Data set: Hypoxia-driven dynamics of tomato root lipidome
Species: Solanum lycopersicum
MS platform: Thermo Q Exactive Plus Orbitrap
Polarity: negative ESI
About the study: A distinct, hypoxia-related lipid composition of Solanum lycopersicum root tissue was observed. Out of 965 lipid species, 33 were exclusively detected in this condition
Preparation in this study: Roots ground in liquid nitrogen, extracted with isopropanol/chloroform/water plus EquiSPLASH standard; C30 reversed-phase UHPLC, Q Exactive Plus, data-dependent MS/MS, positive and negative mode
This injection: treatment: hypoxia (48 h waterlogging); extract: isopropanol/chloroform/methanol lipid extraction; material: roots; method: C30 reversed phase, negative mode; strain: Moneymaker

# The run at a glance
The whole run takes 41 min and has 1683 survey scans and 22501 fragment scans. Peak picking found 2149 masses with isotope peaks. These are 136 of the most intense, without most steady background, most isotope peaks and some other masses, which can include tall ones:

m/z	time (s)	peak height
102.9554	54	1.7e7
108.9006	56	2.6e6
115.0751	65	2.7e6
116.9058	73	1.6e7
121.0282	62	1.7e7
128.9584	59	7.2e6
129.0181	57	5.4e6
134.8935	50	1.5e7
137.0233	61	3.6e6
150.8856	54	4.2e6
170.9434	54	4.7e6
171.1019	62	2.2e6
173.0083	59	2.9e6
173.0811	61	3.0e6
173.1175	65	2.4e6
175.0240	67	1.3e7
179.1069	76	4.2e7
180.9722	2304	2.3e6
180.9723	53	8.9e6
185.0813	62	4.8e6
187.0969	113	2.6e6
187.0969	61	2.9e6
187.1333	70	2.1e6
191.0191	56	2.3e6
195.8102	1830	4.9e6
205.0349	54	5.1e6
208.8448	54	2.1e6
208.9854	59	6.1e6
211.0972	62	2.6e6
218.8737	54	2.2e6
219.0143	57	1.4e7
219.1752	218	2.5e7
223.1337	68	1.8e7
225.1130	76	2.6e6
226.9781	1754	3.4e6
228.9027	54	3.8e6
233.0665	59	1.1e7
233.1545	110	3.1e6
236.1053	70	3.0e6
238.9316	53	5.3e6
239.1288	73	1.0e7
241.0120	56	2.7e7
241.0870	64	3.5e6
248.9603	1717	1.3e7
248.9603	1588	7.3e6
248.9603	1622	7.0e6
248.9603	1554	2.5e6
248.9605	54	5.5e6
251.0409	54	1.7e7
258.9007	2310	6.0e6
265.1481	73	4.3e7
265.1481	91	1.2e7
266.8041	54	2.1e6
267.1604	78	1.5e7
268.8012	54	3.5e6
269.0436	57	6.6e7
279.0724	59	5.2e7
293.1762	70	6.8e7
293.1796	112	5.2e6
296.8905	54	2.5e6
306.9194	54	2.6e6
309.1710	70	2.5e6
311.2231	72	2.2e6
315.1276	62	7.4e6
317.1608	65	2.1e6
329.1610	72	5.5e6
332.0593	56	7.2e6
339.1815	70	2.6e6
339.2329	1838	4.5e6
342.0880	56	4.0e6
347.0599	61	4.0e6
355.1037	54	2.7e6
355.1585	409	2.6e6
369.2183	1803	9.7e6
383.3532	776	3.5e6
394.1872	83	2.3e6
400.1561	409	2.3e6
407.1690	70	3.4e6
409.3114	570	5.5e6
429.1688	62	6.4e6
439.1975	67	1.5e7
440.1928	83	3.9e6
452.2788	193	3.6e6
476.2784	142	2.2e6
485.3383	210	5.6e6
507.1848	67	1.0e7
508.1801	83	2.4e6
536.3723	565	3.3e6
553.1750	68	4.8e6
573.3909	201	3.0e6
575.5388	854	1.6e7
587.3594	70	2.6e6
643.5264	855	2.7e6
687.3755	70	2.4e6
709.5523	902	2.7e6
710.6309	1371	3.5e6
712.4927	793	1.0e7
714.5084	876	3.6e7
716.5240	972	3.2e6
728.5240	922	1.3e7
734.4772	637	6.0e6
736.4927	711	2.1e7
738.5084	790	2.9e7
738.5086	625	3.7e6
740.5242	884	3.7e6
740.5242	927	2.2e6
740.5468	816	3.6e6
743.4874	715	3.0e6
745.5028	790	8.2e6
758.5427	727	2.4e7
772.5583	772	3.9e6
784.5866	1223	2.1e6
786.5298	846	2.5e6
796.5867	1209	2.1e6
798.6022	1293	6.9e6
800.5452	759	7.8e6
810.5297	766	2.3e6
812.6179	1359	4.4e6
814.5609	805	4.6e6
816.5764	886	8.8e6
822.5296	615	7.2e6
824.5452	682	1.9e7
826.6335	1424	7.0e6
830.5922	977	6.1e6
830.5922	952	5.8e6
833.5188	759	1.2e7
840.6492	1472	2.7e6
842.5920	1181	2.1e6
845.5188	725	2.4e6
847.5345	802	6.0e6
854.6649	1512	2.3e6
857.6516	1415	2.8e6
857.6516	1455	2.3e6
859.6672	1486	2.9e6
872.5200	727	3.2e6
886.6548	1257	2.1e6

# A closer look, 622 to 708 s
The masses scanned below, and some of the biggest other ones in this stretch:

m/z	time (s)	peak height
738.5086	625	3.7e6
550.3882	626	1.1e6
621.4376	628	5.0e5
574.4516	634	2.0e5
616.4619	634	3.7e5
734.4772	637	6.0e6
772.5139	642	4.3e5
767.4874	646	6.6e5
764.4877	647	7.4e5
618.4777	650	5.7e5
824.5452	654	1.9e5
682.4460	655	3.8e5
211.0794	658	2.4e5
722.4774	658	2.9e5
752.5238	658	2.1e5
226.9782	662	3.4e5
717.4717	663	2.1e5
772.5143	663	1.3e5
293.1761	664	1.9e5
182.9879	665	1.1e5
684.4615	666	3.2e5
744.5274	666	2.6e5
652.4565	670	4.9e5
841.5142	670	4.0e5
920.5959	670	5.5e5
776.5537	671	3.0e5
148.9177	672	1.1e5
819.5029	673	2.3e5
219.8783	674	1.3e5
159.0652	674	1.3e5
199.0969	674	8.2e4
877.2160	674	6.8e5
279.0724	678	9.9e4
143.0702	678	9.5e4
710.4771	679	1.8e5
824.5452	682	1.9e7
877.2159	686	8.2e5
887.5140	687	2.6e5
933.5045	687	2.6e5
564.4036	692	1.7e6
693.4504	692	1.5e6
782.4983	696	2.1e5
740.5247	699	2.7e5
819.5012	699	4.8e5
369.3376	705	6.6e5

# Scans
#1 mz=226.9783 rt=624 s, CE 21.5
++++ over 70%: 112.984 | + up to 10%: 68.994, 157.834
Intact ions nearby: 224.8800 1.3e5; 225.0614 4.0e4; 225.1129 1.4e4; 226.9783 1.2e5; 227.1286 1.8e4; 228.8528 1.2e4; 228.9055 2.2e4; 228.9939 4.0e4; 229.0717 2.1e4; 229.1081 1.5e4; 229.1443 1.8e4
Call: Reads as inorganic or metal-containing ion. A better scan would help confirm this. (p = 0.78)

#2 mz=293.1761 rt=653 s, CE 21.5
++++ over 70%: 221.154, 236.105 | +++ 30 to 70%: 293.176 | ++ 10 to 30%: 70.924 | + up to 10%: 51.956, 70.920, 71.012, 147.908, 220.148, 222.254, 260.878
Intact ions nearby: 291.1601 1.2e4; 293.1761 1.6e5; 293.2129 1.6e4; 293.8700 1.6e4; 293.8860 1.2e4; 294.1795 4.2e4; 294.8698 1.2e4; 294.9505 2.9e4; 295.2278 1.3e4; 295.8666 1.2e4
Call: Ion C17H25O4-, likely [M-H]- of C17H26O4; structure open. (p = 0.99).
Peak formulas, by exact mass: m/z 221.154 C14H21O2- loss of C3H4O2; m/z 236.105 C13H16O4-•; m/z 293.176 C17H25O4- precursor
Chance of each structure for C17H26O4 [M-H]-: CC(C)(C)C1=CC(O)(CCC(=O)O)C=C(C(C)(C)C)C1=O 37%; CCOC(=O)C1=CC(O)(C(C)(C)C)C(=O)C(C(C)(C)C)=C1 4%; (3,5-ditert-butyl-4-hydroxyphenyl) 3-hydroxypropanoate, CC(C)(C)c1cc(OC(=O)CCO)cc(C(C)(C)C)c1O 4%; something else 55%

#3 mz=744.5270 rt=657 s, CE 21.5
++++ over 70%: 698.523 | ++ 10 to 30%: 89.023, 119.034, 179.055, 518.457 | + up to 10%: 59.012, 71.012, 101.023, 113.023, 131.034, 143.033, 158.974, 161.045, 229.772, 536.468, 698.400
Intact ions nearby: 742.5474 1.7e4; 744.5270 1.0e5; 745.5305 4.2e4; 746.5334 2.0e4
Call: Composition C40H74NO11-; not identified further. (p = 0.98).
Peak formulas, by exact mass: m/z 179.055 C6H11O6-; m/z 518.457 C33H60NO3-; m/z 536.468 C33H62NO4-; m/z 698.523 C39H72NO9- loss of CH2O2

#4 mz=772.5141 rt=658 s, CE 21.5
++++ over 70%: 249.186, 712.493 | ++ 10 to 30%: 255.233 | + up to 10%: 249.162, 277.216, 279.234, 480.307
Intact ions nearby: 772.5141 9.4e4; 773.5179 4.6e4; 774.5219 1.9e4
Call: Lipid: PC 16:0_16:3 (C40H74NO8P, [M+HCOO]-). Double-bond positions are not determined.
Peak formulas, by exact mass: m/z 249.162 C12H26O3P-; m/z 249.186 C16H25O2-; m/z 255.233 C16H31O2-; m/z 279.234 C18H31O2-; m/z 712.493 C39H71NO8P- loss of C2H4O2

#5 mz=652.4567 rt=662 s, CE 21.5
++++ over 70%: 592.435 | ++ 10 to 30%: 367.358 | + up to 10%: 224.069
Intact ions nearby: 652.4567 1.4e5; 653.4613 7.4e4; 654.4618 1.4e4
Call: Fragments are those of a lysophosphatidylcholine. Mass fits LPC 24:0, C32H66NO7P, as [M+HCOO]-. The spectrum gives chain length, not branching or attachment site.
Peak formulas, by exact mass: m/z 367.358 C24H47O2-; m/z 592.435 C31H63NO7P- loss of C2H4O2

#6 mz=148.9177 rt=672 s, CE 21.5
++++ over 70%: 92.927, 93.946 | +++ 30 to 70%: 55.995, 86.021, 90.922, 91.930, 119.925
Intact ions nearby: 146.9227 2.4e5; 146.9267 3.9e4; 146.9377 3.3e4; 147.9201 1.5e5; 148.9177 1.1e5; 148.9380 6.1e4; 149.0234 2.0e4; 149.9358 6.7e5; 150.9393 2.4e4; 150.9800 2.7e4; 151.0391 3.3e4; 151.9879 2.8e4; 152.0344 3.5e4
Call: Reads as inorganic or metal-containing ion. (p = 0.80)

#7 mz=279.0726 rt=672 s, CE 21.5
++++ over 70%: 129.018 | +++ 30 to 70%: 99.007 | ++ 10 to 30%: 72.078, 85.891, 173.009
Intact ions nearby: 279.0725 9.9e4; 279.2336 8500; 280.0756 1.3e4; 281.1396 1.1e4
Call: Best ion formula, uncertain: C10H15O9-. A better scan would help confirm this.

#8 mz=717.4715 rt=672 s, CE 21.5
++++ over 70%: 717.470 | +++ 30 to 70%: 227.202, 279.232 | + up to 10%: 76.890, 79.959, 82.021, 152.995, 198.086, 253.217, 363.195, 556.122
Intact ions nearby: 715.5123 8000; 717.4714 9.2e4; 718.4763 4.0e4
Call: Level 3: PG 14:0_18:2 | C38H71O10P | [M-H]-. Double-bond positions are not determined.
Peak formulas, by exact mass: m/z 227.202 C14H27O2-; m/z 253.217 C16H29O2-; m/z 279.232 C18H31O2-; m/z 717.470 C38H70O10P- precursor

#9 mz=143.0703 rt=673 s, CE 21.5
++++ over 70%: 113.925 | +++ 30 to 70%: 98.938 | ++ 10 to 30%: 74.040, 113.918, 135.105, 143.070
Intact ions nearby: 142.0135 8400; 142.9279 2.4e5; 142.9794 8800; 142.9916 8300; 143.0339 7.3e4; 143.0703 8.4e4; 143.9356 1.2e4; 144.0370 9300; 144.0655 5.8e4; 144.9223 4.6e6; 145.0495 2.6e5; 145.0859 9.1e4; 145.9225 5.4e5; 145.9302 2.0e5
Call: Reads as inorganic or metal-containing ion. A better scan would help confirm this. (p = 0.78) The spectrum may be mixed.

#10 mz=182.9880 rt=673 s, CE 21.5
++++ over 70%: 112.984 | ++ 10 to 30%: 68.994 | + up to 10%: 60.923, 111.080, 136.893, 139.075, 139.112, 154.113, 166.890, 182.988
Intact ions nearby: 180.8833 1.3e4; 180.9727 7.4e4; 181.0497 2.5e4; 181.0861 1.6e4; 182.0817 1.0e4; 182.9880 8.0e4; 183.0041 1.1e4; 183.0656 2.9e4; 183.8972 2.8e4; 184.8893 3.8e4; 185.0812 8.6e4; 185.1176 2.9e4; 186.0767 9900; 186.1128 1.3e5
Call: Reads as inorganic or metal-containing ion. (p = 0.80)

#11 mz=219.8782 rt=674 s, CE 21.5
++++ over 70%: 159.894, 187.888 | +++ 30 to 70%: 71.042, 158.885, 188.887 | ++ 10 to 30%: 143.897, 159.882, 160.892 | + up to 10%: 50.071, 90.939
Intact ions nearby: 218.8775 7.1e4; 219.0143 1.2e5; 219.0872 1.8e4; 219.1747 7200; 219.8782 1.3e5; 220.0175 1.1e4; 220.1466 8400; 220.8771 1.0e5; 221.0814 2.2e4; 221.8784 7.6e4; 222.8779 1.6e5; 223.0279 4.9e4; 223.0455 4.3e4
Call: Reads as inorganic or metal-containing ion. (p = 0.80)

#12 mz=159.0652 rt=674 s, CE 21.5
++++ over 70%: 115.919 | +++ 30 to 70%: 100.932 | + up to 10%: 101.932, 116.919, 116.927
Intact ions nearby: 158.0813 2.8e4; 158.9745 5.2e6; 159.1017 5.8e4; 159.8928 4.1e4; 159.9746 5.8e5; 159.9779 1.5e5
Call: Reads as inorganic or metal-containing ion. (p = 0.80) The spectrum may be mixed.

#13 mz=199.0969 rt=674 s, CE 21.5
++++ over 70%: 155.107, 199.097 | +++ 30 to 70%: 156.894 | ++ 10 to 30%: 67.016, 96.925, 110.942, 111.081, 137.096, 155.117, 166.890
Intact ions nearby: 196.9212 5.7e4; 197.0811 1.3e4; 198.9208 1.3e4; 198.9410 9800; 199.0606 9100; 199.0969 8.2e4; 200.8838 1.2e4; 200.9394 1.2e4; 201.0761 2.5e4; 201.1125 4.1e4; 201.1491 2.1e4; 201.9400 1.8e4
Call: Best ion formula, uncertain: C10H15O4-. A better scan would help confirm this.

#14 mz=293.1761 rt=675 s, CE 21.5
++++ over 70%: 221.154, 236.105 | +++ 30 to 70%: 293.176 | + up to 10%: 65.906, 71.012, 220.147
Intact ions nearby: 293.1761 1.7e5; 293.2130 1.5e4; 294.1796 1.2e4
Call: Composition C17H25O4-; not identified further. (p = 1.00).
Peak formulas, by exact mass: m/z 221.154 C14H21O2- loss of C3H4O2; m/z 236.105 C13H16O4-•; m/z 293.176 C17H25O4- precursor

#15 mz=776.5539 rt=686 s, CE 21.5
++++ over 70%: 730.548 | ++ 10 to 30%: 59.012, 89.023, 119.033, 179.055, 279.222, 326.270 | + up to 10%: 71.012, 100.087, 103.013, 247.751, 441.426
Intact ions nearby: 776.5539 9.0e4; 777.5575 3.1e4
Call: Composition C41H78NO12-; not identified further. (p = 0.99).
Peak formulas, by exact mass: m/z 326.270 C19H36NO3-; m/z 730.548 C40H76NO10- loss of CH2O2

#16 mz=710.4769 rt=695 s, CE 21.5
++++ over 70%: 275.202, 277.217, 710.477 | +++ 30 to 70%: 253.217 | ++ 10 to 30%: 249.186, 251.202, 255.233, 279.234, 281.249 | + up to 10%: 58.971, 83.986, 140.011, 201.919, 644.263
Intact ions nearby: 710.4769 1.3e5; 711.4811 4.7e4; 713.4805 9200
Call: Lipid: PE 34:4 (C39H70NO8P, [M-H]-). Sum composition; the individual chains are not resolved.
Peak formulas, by exact mass: m/z 140.011 C2H7NO4P-; m/z 249.186 C16H25O2-; m/z 251.202 C16H27O2-; m/z 253.217 C16H29O2-; m/z 255.233 C16H31O2-; m/z 275.202 C18H27O2-; m/z 277.217 C18H29O2-; m/z 279.234 C18H31O2-; m/z 281.249 C18H33O2-; m/z 710.477 C39H69NO8P- precursor

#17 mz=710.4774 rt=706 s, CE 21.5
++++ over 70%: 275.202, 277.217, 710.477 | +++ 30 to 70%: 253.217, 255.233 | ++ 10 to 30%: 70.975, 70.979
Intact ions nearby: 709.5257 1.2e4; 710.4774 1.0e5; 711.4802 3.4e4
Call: Ion C39H69NO8P-, likely [M-H]- of C39H70NO8P; structure open. (p = 0.99).
Peak formulas, by exact mass: m/z 253.217 C16H29O2-; m/z 255.233 C16H31O2-; m/z 275.202 C18H27O2-; m/z 277.217 C18H29O2-; m/z 710.477 C39H69NO8P- precursor

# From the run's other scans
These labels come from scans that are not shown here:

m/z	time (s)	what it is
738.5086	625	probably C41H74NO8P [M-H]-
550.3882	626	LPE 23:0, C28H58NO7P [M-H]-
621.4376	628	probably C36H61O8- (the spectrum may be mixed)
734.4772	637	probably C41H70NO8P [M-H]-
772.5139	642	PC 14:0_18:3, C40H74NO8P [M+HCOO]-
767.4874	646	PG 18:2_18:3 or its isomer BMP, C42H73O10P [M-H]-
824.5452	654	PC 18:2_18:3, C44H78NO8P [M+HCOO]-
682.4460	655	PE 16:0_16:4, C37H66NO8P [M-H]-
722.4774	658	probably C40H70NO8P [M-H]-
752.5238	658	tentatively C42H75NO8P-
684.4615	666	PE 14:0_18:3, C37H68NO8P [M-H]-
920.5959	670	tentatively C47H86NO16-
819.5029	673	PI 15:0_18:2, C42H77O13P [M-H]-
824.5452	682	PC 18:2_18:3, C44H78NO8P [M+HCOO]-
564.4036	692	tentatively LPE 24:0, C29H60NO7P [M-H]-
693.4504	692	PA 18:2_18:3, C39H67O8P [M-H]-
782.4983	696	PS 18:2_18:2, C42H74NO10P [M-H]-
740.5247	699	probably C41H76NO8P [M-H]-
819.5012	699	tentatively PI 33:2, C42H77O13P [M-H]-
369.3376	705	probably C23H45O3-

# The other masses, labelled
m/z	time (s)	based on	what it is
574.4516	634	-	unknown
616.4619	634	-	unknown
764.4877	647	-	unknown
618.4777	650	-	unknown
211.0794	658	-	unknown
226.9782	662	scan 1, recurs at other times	probably an inorganic or metal-containing ion (perhaps background, or a peak's tail)
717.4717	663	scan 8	PG 14:0_18:2 or its isomer BMP, C38H71O10P [M-H]-
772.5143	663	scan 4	PC 16:0_16:3, C40H74NO8P [M+HCOO]-
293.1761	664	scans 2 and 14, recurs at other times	probably C17H26O4 [M-H]- (perhaps background, or a peak's tail)
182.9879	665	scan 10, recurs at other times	probably an inorganic or metal-containing ion (perhaps background, or a peak's tail)
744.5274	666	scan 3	C40H74NO11-
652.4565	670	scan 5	LPC 24:0, C32H66NO7P [M+HCOO]-
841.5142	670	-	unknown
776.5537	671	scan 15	C41H78NO12-
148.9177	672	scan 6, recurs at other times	probably an inorganic or metal-containing ion (perhaps background, or a peak's tail)
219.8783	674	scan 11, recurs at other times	probably an inorganic or metal-containing ion (perhaps background, or a peak's tail)
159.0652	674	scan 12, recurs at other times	probably an inorganic or metal-containing ion (perhaps background, or a peak's tail)
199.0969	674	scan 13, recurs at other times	tentatively C10H15O4- (perhaps background, or a peak's tail)
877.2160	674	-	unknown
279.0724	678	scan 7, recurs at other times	tentatively C10H15O9- (perhaps background, or a peak's tail)
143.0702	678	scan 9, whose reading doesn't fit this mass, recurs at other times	unknown (perhaps background, or a peak's tail)
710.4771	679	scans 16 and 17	PE 34:4, C39H70NO8P [M-H]-
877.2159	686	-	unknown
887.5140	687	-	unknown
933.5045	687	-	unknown